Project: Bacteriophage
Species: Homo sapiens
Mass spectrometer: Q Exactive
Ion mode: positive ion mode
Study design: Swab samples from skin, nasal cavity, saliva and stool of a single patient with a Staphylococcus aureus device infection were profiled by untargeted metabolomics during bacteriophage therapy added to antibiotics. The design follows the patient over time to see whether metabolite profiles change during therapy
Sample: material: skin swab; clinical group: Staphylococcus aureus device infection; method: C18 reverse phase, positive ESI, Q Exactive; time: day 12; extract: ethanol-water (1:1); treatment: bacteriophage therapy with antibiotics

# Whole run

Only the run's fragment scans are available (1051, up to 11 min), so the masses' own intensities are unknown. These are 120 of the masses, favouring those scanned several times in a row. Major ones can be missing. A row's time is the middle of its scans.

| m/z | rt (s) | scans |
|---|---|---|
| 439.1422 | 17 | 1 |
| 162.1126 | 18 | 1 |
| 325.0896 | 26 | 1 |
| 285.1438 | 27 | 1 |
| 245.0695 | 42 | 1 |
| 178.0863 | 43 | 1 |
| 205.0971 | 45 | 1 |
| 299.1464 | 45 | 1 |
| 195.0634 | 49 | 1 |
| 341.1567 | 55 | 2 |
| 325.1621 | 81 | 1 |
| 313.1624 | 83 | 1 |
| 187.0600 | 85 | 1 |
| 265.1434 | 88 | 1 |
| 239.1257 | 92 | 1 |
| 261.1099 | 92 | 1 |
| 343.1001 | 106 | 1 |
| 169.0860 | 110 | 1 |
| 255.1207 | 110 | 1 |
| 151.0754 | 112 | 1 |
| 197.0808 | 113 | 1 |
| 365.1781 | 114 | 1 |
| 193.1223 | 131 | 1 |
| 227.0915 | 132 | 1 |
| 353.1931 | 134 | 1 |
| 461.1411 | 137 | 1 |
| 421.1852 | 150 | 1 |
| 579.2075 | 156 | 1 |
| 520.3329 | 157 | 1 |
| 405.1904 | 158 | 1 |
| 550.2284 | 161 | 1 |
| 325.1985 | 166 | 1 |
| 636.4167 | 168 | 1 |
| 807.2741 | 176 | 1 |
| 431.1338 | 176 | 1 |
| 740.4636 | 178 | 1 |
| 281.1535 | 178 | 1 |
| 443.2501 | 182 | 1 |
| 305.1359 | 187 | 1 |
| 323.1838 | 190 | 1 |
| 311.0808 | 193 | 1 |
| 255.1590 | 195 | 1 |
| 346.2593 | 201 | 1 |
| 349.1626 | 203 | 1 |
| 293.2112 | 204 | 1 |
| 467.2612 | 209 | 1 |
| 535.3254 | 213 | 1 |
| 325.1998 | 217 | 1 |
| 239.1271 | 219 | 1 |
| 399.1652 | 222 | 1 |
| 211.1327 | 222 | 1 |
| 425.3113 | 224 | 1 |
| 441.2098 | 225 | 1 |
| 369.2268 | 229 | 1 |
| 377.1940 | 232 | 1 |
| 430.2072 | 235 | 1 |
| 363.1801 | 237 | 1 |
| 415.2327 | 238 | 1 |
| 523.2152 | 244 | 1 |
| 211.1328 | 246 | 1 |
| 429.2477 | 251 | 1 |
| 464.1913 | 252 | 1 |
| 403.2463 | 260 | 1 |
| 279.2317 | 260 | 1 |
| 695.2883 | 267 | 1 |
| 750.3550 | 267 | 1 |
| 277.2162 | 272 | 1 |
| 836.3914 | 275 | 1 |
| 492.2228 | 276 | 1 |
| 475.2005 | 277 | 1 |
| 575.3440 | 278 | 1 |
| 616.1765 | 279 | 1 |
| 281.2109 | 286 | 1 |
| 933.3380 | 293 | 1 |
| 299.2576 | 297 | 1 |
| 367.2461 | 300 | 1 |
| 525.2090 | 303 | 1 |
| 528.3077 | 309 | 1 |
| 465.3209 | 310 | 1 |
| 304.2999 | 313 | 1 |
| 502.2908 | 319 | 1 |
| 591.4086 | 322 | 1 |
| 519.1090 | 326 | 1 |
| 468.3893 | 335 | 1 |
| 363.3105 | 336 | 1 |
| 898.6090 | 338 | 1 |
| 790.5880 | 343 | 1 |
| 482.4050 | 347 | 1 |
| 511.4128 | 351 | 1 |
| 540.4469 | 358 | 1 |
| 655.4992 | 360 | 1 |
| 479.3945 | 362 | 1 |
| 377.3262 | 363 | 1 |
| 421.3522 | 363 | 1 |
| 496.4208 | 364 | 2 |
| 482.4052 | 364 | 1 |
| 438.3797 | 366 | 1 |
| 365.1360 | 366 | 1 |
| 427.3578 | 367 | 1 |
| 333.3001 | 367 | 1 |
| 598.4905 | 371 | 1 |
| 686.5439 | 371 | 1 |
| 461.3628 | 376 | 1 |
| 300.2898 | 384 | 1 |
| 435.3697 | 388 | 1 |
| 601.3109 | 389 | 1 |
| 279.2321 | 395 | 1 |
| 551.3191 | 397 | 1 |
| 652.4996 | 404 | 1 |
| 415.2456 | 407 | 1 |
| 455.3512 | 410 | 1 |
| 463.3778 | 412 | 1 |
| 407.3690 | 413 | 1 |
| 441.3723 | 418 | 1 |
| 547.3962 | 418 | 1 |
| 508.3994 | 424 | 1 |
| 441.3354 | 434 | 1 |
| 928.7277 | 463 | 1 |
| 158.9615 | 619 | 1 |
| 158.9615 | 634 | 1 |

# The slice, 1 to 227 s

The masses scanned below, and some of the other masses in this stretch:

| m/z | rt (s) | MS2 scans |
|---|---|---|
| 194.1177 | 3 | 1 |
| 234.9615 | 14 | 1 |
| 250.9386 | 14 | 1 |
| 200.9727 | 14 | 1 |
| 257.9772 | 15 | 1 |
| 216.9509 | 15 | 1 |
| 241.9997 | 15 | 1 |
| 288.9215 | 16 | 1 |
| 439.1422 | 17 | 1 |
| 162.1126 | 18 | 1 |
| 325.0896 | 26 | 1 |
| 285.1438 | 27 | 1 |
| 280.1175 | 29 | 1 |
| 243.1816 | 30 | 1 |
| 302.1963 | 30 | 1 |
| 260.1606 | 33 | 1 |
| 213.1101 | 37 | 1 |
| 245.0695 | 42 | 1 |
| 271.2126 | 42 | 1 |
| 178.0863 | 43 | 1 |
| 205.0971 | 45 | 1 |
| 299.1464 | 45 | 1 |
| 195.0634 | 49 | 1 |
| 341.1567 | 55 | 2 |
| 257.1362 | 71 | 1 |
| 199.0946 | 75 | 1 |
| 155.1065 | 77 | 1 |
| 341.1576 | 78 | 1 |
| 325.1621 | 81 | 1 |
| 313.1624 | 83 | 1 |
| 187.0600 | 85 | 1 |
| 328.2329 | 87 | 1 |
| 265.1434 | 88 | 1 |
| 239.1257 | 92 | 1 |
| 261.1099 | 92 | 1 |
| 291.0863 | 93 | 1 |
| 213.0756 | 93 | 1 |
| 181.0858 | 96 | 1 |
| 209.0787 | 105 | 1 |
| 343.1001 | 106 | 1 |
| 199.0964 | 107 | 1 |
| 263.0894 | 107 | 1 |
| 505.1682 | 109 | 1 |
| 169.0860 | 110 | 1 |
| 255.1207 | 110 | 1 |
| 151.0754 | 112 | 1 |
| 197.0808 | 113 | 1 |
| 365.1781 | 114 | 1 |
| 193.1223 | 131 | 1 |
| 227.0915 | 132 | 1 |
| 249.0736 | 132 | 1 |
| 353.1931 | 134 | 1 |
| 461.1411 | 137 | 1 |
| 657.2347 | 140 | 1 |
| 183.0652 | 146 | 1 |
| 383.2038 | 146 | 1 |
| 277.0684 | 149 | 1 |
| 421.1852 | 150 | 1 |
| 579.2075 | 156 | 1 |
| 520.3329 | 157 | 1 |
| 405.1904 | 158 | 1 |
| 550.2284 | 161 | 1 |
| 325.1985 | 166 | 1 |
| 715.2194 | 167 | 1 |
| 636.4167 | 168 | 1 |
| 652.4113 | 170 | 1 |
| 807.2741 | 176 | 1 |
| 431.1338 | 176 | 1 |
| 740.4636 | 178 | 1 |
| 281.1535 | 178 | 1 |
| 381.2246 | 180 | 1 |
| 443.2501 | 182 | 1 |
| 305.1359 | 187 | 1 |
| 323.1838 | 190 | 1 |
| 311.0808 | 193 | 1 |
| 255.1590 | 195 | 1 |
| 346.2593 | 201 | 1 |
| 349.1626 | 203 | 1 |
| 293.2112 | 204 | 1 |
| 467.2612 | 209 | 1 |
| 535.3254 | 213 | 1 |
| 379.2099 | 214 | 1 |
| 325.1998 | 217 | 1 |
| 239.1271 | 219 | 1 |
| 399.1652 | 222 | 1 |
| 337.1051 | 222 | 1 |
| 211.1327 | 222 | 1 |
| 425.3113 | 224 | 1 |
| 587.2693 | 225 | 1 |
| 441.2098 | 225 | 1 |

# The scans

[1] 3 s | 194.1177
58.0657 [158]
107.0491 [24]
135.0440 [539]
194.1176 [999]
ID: Ion C11H16NO2+, likely [M]+ of C11H16NO2; structure open.
Peaks: 58.0657: C3H8N+ loss of C8H8O2 | 107.0491: C7H7O+ loss of C4H9NO | 135.0440: C8H7O2+ loss of C3H9N | 194.1176: precursor
Candidates for C11H16NO2 [M]+, with the chance of each: (4-carboxyphenyl)methyl-trimethylazanium, C[N+](C)(C)Cc1ccc(C(=O)O)cc1 0.52 | (3-carboxyphenyl)methyl-trimethylazanium, C[N+](C)(C)Cc1cccc(C(=O)O)c1 0.06 | not listed 0.42

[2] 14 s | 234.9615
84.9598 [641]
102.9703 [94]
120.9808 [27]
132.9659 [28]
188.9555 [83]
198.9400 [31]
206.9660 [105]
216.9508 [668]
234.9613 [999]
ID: Reads as inorganic or metal-containing ion.

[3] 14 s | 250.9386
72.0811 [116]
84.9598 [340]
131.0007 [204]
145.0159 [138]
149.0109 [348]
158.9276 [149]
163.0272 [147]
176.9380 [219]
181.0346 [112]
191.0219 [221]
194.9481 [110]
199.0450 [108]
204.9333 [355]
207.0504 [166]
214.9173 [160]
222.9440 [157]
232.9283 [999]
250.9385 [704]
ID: Reads as inorganic or metal-containing ion. A better scan would help confirm this.

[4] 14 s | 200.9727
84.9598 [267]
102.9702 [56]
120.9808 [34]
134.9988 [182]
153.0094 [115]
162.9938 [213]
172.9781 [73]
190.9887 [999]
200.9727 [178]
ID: Reads as calcium adduct ion (CaC8H3NO3+).

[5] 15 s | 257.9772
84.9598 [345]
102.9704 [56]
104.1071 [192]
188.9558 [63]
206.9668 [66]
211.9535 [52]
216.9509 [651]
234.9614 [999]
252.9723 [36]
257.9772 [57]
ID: Reads as inorganic or metal-containing ion.

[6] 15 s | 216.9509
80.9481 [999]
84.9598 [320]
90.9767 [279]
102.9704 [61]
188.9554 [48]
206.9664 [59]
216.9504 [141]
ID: Reads as inorganic or metal-containing ion.

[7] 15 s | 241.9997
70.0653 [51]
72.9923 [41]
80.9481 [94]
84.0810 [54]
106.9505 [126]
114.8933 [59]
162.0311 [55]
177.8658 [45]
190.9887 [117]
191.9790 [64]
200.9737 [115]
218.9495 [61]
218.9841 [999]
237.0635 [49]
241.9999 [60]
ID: Reads as inorganic or metal-containing ion.

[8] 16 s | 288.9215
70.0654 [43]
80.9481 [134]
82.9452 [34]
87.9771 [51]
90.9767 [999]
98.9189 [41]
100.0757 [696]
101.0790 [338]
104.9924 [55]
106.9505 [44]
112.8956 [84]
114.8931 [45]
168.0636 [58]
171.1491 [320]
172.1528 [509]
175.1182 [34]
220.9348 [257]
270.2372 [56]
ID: Reads as inorganic or metal-containing ion. A better scan would help confirm this.

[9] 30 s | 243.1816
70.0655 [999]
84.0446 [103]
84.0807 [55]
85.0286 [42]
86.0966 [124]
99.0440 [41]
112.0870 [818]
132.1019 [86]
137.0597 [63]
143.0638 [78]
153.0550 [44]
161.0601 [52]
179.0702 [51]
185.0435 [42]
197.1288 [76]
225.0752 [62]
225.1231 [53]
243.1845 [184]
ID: Fragments with one fitting formula: 132.1019 C6H14NO2+, 112.0870 C5H10N3+, 86.0966 C5H12N+, 84.0807 C5H10N+, 84.0446 C4H6NO+, 70.0655 C4H8N+. Often a marker: 70.0655 (proline immonium); isomers are possible. Formula candidates: C11H23N4O2+, score 0.34.

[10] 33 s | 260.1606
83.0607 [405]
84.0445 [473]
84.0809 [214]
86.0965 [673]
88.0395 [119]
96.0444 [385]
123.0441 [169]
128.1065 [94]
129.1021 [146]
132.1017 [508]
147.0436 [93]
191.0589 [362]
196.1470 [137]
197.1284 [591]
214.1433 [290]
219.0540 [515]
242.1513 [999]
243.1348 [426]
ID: Ion C11H22N3O4+, likely [M+H]+ of C11H21N3O4; structure open. Class: Carboxylic acids and derivatives.
Peaks: 83.0607: C4H7N2+ loss of C7H15NO4 | 84.0445: C4H6NO+ loss of C7H16N2O3 | 84.0809: C5H10N+ loss of C6H12N2O4 | 86.0965: C5H12N+ loss of C6H10N2O4 | 88.0395: C3H6NO2+ loss of C8H16N2O2 | 96.0444: C5H6NO+ loss of C6H16N2O3 | 123.0441: C7H7O2+ | 128.1065: C7H14NO+ loss of C4H8N2O3 | 129.1021: C6H13N2O+ loss of C5H9NO3 | 132.1017: C6H14NO2+ loss of C5H8N2O2 | 197.1284: C10H17N2O2+ loss of CH5NO2 | 243.1348: C11H19N2O4+ loss of NH3

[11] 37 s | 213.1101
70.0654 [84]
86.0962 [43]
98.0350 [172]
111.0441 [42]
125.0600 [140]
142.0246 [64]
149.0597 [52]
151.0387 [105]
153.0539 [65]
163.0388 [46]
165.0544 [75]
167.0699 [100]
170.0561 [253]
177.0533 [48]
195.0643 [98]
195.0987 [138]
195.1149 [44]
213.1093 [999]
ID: Mass differences fit H2O to 195.0987. Fragments with one fitting formula: 170.0561 C6H8N3O3+, 98.0350 C3H4N3O+, 70.0654 C4H8N+. Often a marker: 70.0654 (proline immonium); isomers are possible.

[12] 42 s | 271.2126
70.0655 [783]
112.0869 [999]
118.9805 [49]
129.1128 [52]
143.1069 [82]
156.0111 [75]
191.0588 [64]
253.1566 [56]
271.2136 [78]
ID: Formula candidates: C13H27N4O2+, score 0.53. The first would be C13H26N4O2 as [M+H]+. Assuming C13H27N4O2+: assigned product ions: 143.1069 C8H15O2+, 129.1128 C5H13N4+, 112.0869 C5H10N3+, 70.0655 C4H8N+.

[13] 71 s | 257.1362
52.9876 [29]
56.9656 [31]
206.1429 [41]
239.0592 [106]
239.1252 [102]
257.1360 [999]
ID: Best ion formula, uncertain: C9H17N6O3+. A better scan would help confirm this.

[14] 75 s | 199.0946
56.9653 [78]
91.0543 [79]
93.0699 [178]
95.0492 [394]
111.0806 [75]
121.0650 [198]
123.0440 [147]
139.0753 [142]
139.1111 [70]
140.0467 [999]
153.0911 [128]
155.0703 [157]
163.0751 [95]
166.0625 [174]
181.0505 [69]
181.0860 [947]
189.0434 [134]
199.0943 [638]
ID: Best ion formula, uncertain: C8H16NaO4+. This ion alone may not settle the call.

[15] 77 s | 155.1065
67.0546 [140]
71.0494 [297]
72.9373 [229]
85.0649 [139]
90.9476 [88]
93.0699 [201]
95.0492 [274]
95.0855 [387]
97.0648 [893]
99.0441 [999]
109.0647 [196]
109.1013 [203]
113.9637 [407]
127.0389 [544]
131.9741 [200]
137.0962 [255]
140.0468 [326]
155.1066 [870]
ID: Ion C9H15O2+, likely [M+H]+ of C9H14O2; structure open.
Peaks: 67.0546: C5H7+ loss of C4H8O2 | 71.0494: C4H7O+ loss of C5H8O | 85.0649: C5H9O+ loss of C4H6O | 93.0699: C7H9+ loss of C2H6O2 | 95.0492: C6H7O+ loss of C3H8O | 95.0855: C7H11+ loss of C2H4O2 | 97.0648: C6H9O+ loss of C3H6O | 99.0441: C5H7O2+ loss of C4H8 | 109.0647: C7H9O+ loss of C2H6O | 109.1013: C8H13+ loss of CH2O2 | 137.0962: C9H13O+ loss of H2O | 155.1066: precursor

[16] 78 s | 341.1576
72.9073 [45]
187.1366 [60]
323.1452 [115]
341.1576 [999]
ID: Best ion formula, uncertain: C15H26NaO7+. A better scan would help confirm this.

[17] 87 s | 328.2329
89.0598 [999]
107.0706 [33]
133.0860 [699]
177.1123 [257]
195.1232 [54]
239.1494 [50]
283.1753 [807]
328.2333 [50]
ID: Tentatively CCOCCOCCOCCOCCOCCOCCO (C14H30O7, [M+NH4]+). Class: Organooxygen compounds.
Peaks: 89.0598: C4H9O2+ | 133.0860: C6H13O3+ | 177.1123: C8H17O4+ | 195.1232: C8H19O5+ loss of C6H15NO2 | 239.1494: C10H23O6+ loss of C4H11NO | 283.1753: C12H27O7+ loss of C2H7N | 328.2333: precursor
Candidates for C14H30O7 [M+NH4]+, with the chance of each: CCOCCOCCOCCOCCOCCOCCO 0.63 | not listed 0.37

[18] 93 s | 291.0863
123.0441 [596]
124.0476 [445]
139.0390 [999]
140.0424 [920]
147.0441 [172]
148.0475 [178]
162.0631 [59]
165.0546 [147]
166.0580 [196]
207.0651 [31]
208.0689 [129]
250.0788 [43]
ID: [M+H]+ of C15H14O6, probably epicatechin, Oc1cc(O)c2c(c1)OC(c1ccc(O)c(O)c1)C(O)C2. Class: Flavonoids.
Peaks: 123.0441: C7H7O2+ loss of C8H8O4 | 139.0390: C7H7O3+ loss of C8H8O3 | 147.0441: C9H7O2+ loss of C6H8O4 | 165.0546: C9H9O3+ loss of C6H6O3
Candidates for C15H14O6 [M+H]+, with the chance of each: epicatechin, Oc1cc(O)c2c(c1)OC(c1ccc(O)c(O)c1)C(O)C2 0.72 | Oc1cc(O)c(CC2OC2c2ccc(O)c(O)c2)c(O)c1 0.08 | not listed 0.20

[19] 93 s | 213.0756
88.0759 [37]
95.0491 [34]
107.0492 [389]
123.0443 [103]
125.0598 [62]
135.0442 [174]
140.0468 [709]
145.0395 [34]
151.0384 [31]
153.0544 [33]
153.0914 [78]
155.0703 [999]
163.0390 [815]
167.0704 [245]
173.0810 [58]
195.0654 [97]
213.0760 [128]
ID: [M+H]+ of C10H12O5, probably Danielone, COc1cc(C(=O)CO)cc(OC)c1O. Class: Organooxygen compounds.
Peaks: 107.0492: C7H7O+ loss of C3H6O4 | 123.0443: C7H7O2+ loss of C3H6O3 | 125.0598: C7H9O2+ loss of C3H4O3 | 135.0442: C8H7O2+ methylenedioxybenzyl or methoxybenzoyl | 140.0468: C7H8O3+• | 155.0703: C8H11O3+ loss of C2H2O2 | 163.0390: C9H7O3+ | 167.0704: C9H11O3+ loss of CH2O2 | 195.0654: C10H11O4+ loss of H2O | 213.0760: precursor
Candidates for C10H12O5 [M+H]+, with the chance of each: Danielone, COc1cc(C(=O)CO)cc(OC)c1O 0.75 | not listed 0.25

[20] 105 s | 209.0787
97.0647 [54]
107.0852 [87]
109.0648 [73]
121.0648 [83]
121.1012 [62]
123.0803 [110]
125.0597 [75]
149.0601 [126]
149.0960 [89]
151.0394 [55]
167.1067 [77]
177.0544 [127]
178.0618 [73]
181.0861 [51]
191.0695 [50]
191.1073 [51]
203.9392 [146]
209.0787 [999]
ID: Reads as inorganic or metal-containing ion. A better scan would help confirm this.

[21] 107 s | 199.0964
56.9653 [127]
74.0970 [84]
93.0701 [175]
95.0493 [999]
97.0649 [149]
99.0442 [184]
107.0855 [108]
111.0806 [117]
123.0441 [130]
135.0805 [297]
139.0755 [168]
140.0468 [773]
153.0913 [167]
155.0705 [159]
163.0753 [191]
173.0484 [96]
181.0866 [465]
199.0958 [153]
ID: Ion C10H15O4+, likely [M+H]+ of C10H14O4; structure open. A better scan would help confirm this.
Peaks: 93.0701: C7H9+ loss of C3H6O4 | 95.0493: C6H7O+ loss of C4H8O3 | 97.0649: C6H9O+ loss of C4H6O3 | 99.0442: C5H7O2+ loss of C5H8O2 | 107.0855: C8H11+ loss of C2H4O4 | 111.0806: C7H11O+ loss of C3H4O3 | 123.0441: C7H7O2+ loss of C3H8O2 | 135.0805: C9H11O+ loss of CH2O2 + H2O | 139.0755: C8H11O2+ loss of C2H4O2 | 140.0468: C7H8O3+• | 153.0913: C9H13O2+ loss of CH2O2 | 155.0705: C8H11O3+ loss of C2H4O | 163.0753: C10H11O2+ loss of 2 H2O | 181.0866: C10H13O3+ loss of H2O | 199.0958: precursor

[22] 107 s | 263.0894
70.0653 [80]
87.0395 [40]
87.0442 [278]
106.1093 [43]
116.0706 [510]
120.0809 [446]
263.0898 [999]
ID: Fragments with one fitting formula: 120.0809 C8H10N+, 116.0706 C5H10NO2+, 87.0442 C4H7O2+, 70.0653 C4H8N+. Often a marker: 120.0809 (phenylalanine immonium), 70.0653 (proline immonium); isomers are possible.

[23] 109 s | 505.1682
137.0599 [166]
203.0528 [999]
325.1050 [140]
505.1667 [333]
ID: Tentatively Hovetrichoside A, COc1cc(C(CO)C(OC2OC(CO)C(O)C(O)C2O)c2ccc(O)c(OC)c2)ccc1O or a related isomer (C23H30O11, [M+Na]+). Class: Stilbenes.
Peaks: 137.0599: C8H9O2+ | 203.0528: C6H12NaO6+ | 325.1050: C17H18NaO5+ loss of C6H12O6 | 505.1667: precursor

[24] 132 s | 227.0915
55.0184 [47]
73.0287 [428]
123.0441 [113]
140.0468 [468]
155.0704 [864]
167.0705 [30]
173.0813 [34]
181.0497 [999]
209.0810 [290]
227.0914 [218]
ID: [M+H]+ of C11H14O5, probably COc1cc(C(=O)CCO)cc(OC)c1O. Class: Organooxygen compounds.
Peaks: 55.0184: C3H3O+ loss of C8H12O4 | 73.0287: C3H5O2+ loss of C8H10O3 | 123.0441: C7H7O2+ loss of C4H8O3 | 140.0468: C7H8O3+• | 155.0704: C8H11O3+ loss of C3H4O2 | 181.0497: C9H9O4+ loss of C2H6O | 209.0810: C11H13O4+ loss of H2O | 227.0914: precursor
Candidates for C11H14O5 [M+H]+, with the chance of each: COc1cc(C(=O)CCO)cc(OC)c1O 0.73 | not listed 0.27

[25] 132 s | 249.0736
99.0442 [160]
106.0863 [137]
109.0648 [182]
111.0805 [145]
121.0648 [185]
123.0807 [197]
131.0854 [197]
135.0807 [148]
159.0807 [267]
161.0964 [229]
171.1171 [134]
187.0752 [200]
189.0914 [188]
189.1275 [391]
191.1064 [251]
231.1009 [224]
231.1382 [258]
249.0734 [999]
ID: Elutes with scan 24, and the two masses fit one molecule, C11H14O5, as [M+H]+ there and [M+Na]+ here. That would make the ion C11H14NaO5+.

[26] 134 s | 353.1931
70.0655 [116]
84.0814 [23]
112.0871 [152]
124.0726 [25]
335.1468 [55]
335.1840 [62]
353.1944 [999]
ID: Fragments with one fitting formula: 112.0871 C5H10N3+, 84.0814 C5H10N+, 70.0655 C4H8N+. Often a marker: 70.0655 (proline immonium); isomers are possible.

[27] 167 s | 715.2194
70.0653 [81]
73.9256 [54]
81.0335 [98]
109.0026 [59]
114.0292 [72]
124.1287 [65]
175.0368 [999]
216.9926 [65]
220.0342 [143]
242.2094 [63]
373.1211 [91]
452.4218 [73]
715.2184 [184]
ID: Ion C33H40NaO16+, likely [M+Na]+ of C33H40O16; structure open. This ion alone may not settle the call.
Peaks: 81.0335: C5H5O+ | 175.0368: C8H8NaO3+ | 220.0342: C9H9NaO5+• | 715.2184: precursor

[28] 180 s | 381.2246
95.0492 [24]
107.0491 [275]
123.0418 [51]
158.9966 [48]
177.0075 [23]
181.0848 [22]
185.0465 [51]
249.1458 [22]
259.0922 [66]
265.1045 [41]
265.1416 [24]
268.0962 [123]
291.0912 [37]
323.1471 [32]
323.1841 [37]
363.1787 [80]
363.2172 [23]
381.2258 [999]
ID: Best ion formula, uncertain: C19H34NaO6+. A better scan would help confirm this.
Peaks: 95.0492: C6H7O+ | 107.0491: C7H7O+ | 123.0418: C5H8NaO2+ | 249.1458: C13H22NaO3+ loss of C6H12O3 | 265.1045: C12H18NaO5+ loss of C7H16O | 265.1416: C13H22NaO4+ loss of C6H12O2 | 323.1471: C15H24NaO6+ loss of C4H10 | 323.1841: C16H28NaO5+ loss of C3H6O | 381.2258: precursor

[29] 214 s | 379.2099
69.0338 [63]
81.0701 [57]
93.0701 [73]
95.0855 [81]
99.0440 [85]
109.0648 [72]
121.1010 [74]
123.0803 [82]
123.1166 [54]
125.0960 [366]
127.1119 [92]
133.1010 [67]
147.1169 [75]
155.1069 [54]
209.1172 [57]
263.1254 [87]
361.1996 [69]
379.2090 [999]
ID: Best ion formula, uncertain: C19H32NaO6+. A better scan would help confirm this.
Peaks: 69.0338: C4H5O+ | 81.0701: C6H9+ | 93.0701: C7H9+ | 95.0855: C7H11+ | 99.0440: C5H7O2+ | 109.0648: C7H9O+ | 121.1010: C9H13+ | 123.0803: C8H11O+ | 123.1166: C9H15+ | 125.0960: C8H13O+ | 127.1119: C8H15O+ | 133.1010: C10H13+ | 147.1169: C11H15+ | 155.1069: C9H15O2+ | 209.1172: C12H17O3+ loss of C7H15NaO3 | 263.1254: C13H20NaO4+ loss of C6H12O2 | 361.1996: C19H30NaO5+ loss of H2O | 379.2090: precursor

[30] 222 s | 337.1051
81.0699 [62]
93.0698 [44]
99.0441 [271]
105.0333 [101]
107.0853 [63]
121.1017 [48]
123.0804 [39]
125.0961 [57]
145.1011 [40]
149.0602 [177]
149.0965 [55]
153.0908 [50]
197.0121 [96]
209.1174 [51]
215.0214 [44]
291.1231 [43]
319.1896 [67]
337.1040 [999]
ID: Best ion formula, uncertain: C15H22KO6+.
Peaks: 81.0699: C6H9+ | 93.0698: C7H9+ | 99.0441: C5H7O2+ | 105.0333: C7H5O+ | 107.0853: C8H11+ | 121.1017: C9H13+ | 123.0804: C8H11O+ | 125.0961: C8H13O+ | 145.1011: C11H13+ loss of C4H9KO6 | 149.0602: C9H9O2+ loss of C6H13KO4 | 149.0965: C10H13O+ loss of C5H9KO5 | 153.0908: C9H13O2+ loss of C6H9KO4 | 209.1174: C12H17O3+ loss of C3H5KO3 | 337.1040: precursor

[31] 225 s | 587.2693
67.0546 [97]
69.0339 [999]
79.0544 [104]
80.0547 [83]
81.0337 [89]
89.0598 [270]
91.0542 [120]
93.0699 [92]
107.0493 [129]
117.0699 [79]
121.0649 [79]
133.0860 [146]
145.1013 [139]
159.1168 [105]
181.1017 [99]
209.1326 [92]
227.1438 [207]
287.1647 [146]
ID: Ion C28H43O13+, likely [M+H]+ of C28H42O13; structure open.
Peaks: 67.0546: C5H7+ | 69.0339: C4H5O+ | 79.0544: C6H7+ | 81.0337: C5H5O+ | 89.0598: C4H9O2+ | 91.0542: C7H7+ | 93.0699: C7H9+ | 107.0493: C7H7O+ | 117.0699: C9H9+ | 121.0649: C8H9O+ | 133.0860: C6H13O3+ | 145.1013: C11H13+ | 159.1168: C12H15+ | 181.1017: C14H13+ | 209.1326: C16H17+ | 227.1438: C16H19O+ | 287.1647: C18H23O3+

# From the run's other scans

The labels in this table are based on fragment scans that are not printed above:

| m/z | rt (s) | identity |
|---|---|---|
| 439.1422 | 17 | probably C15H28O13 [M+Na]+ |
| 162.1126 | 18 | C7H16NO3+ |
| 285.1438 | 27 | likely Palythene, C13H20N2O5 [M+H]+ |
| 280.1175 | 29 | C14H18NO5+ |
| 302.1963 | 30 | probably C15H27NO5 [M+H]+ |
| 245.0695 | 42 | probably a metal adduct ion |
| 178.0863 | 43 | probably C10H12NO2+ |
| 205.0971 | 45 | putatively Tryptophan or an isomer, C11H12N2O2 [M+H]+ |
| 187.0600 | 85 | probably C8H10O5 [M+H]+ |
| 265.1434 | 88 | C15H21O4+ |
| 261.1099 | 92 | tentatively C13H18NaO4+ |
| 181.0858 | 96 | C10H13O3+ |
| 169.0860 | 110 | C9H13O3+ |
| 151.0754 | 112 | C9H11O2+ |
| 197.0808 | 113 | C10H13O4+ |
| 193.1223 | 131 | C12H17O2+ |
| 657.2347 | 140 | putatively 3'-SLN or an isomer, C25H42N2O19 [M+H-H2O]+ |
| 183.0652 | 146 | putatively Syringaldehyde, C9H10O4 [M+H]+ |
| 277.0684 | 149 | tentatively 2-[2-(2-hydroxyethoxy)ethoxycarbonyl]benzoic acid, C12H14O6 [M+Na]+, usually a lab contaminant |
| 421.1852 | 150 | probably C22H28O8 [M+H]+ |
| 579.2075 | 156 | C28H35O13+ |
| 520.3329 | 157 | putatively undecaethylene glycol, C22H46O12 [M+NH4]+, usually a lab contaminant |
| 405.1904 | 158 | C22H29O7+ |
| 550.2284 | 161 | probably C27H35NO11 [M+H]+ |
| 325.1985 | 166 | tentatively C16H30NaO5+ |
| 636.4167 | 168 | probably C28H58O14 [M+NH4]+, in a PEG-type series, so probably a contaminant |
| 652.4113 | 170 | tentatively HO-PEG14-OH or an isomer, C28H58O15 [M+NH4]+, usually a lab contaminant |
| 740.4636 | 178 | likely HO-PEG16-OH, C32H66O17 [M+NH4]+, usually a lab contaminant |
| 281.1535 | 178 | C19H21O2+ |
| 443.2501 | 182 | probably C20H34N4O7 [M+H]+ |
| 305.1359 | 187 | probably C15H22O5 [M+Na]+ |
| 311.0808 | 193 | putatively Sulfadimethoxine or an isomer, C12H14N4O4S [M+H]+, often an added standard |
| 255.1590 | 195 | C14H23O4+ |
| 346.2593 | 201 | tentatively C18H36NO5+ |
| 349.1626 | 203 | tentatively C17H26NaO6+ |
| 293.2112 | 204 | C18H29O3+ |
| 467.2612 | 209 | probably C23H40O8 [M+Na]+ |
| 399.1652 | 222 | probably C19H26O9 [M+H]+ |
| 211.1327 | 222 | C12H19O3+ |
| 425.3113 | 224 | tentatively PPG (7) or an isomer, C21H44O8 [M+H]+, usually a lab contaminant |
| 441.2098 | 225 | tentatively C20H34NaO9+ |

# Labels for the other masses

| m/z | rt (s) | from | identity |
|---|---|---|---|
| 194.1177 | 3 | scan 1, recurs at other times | probably C11H16NO2 [M]+ (perhaps background, or a peak's tail) |
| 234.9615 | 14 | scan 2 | probably an inorganic or metal-containing ion |
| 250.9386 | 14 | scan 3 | probably an inorganic or metal-containing ion |
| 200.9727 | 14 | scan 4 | probably a calcium adduct ion |
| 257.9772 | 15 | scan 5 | probably an inorganic or metal-containing ion |
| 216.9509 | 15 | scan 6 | probably an inorganic or metal-containing ion |
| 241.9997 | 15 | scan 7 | probably an inorganic or metal-containing ion |
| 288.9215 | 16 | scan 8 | probably an inorganic or metal-containing ion |
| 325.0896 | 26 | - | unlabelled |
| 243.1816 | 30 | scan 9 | unlabelled |
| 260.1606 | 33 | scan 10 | probably C11H21N3O4 [M+H]+ |
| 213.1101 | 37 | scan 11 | unlabelled |
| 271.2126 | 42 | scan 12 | unlabelled |
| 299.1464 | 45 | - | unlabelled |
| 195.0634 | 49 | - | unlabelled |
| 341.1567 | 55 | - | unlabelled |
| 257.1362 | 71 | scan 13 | tentatively C9H17N6O3+ |
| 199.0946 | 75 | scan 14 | tentatively C8H16NaO4+ |
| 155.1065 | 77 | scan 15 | probably C9H14O2 [M+H]+ |
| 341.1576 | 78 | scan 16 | tentatively C15H26NaO7+ |
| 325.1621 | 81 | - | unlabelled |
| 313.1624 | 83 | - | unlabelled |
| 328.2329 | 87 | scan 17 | tentatively CCOCCOCCOCCOCCOCCOCCO, C14H30O7 [M+NH4]+, usually a lab contaminant |
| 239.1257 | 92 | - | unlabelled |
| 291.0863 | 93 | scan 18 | likely epicatechin, C15H14O6 [M+H]+ |
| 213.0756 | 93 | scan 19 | likely Danielone, C10H12O5 [M+H]+ |
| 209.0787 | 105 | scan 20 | probably an inorganic or metal-containing ion |
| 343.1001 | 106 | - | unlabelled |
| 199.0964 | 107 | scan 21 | probably C10H14O4 [M+H]+ |
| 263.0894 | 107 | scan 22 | unlabelled |
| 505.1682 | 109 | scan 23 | tentatively Hovetrichoside A or an isomer, C23H30O11 [M+Na]+ |
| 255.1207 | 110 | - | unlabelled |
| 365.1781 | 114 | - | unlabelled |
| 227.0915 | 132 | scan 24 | likely COc1cc(C(=O)CCO)cc(OC)c1O, C11H14O5 [M+H]+ |
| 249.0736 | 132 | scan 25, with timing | probably [M+Na]+ of the molecule that gives 227.0915 (likely COc1cc(C(=O)CCO)cc(OC)c1O) |
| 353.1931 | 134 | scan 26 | unlabelled |
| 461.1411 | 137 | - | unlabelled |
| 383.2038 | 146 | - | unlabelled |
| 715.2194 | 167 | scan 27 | probably C33H40O16 [M+Na]+ |
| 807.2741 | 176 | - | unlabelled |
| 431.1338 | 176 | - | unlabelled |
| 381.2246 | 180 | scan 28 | tentatively C19H34NaO6+ |
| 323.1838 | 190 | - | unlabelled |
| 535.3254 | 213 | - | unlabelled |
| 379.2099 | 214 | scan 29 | tentatively C19H32NaO6+ |
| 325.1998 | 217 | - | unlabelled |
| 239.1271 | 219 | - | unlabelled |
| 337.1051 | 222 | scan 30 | tentatively C15H22KO6+ |
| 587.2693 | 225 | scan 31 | probably C28H42O13 [M+H]+ |

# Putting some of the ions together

- At 132 s, 2 masses probably come from one molecule, likely COc1cc(C(=O)CCO)cc(OC)c1O (C11H14O5): 227.0915 [M+H]+ and 249.0736 [M+Na]+.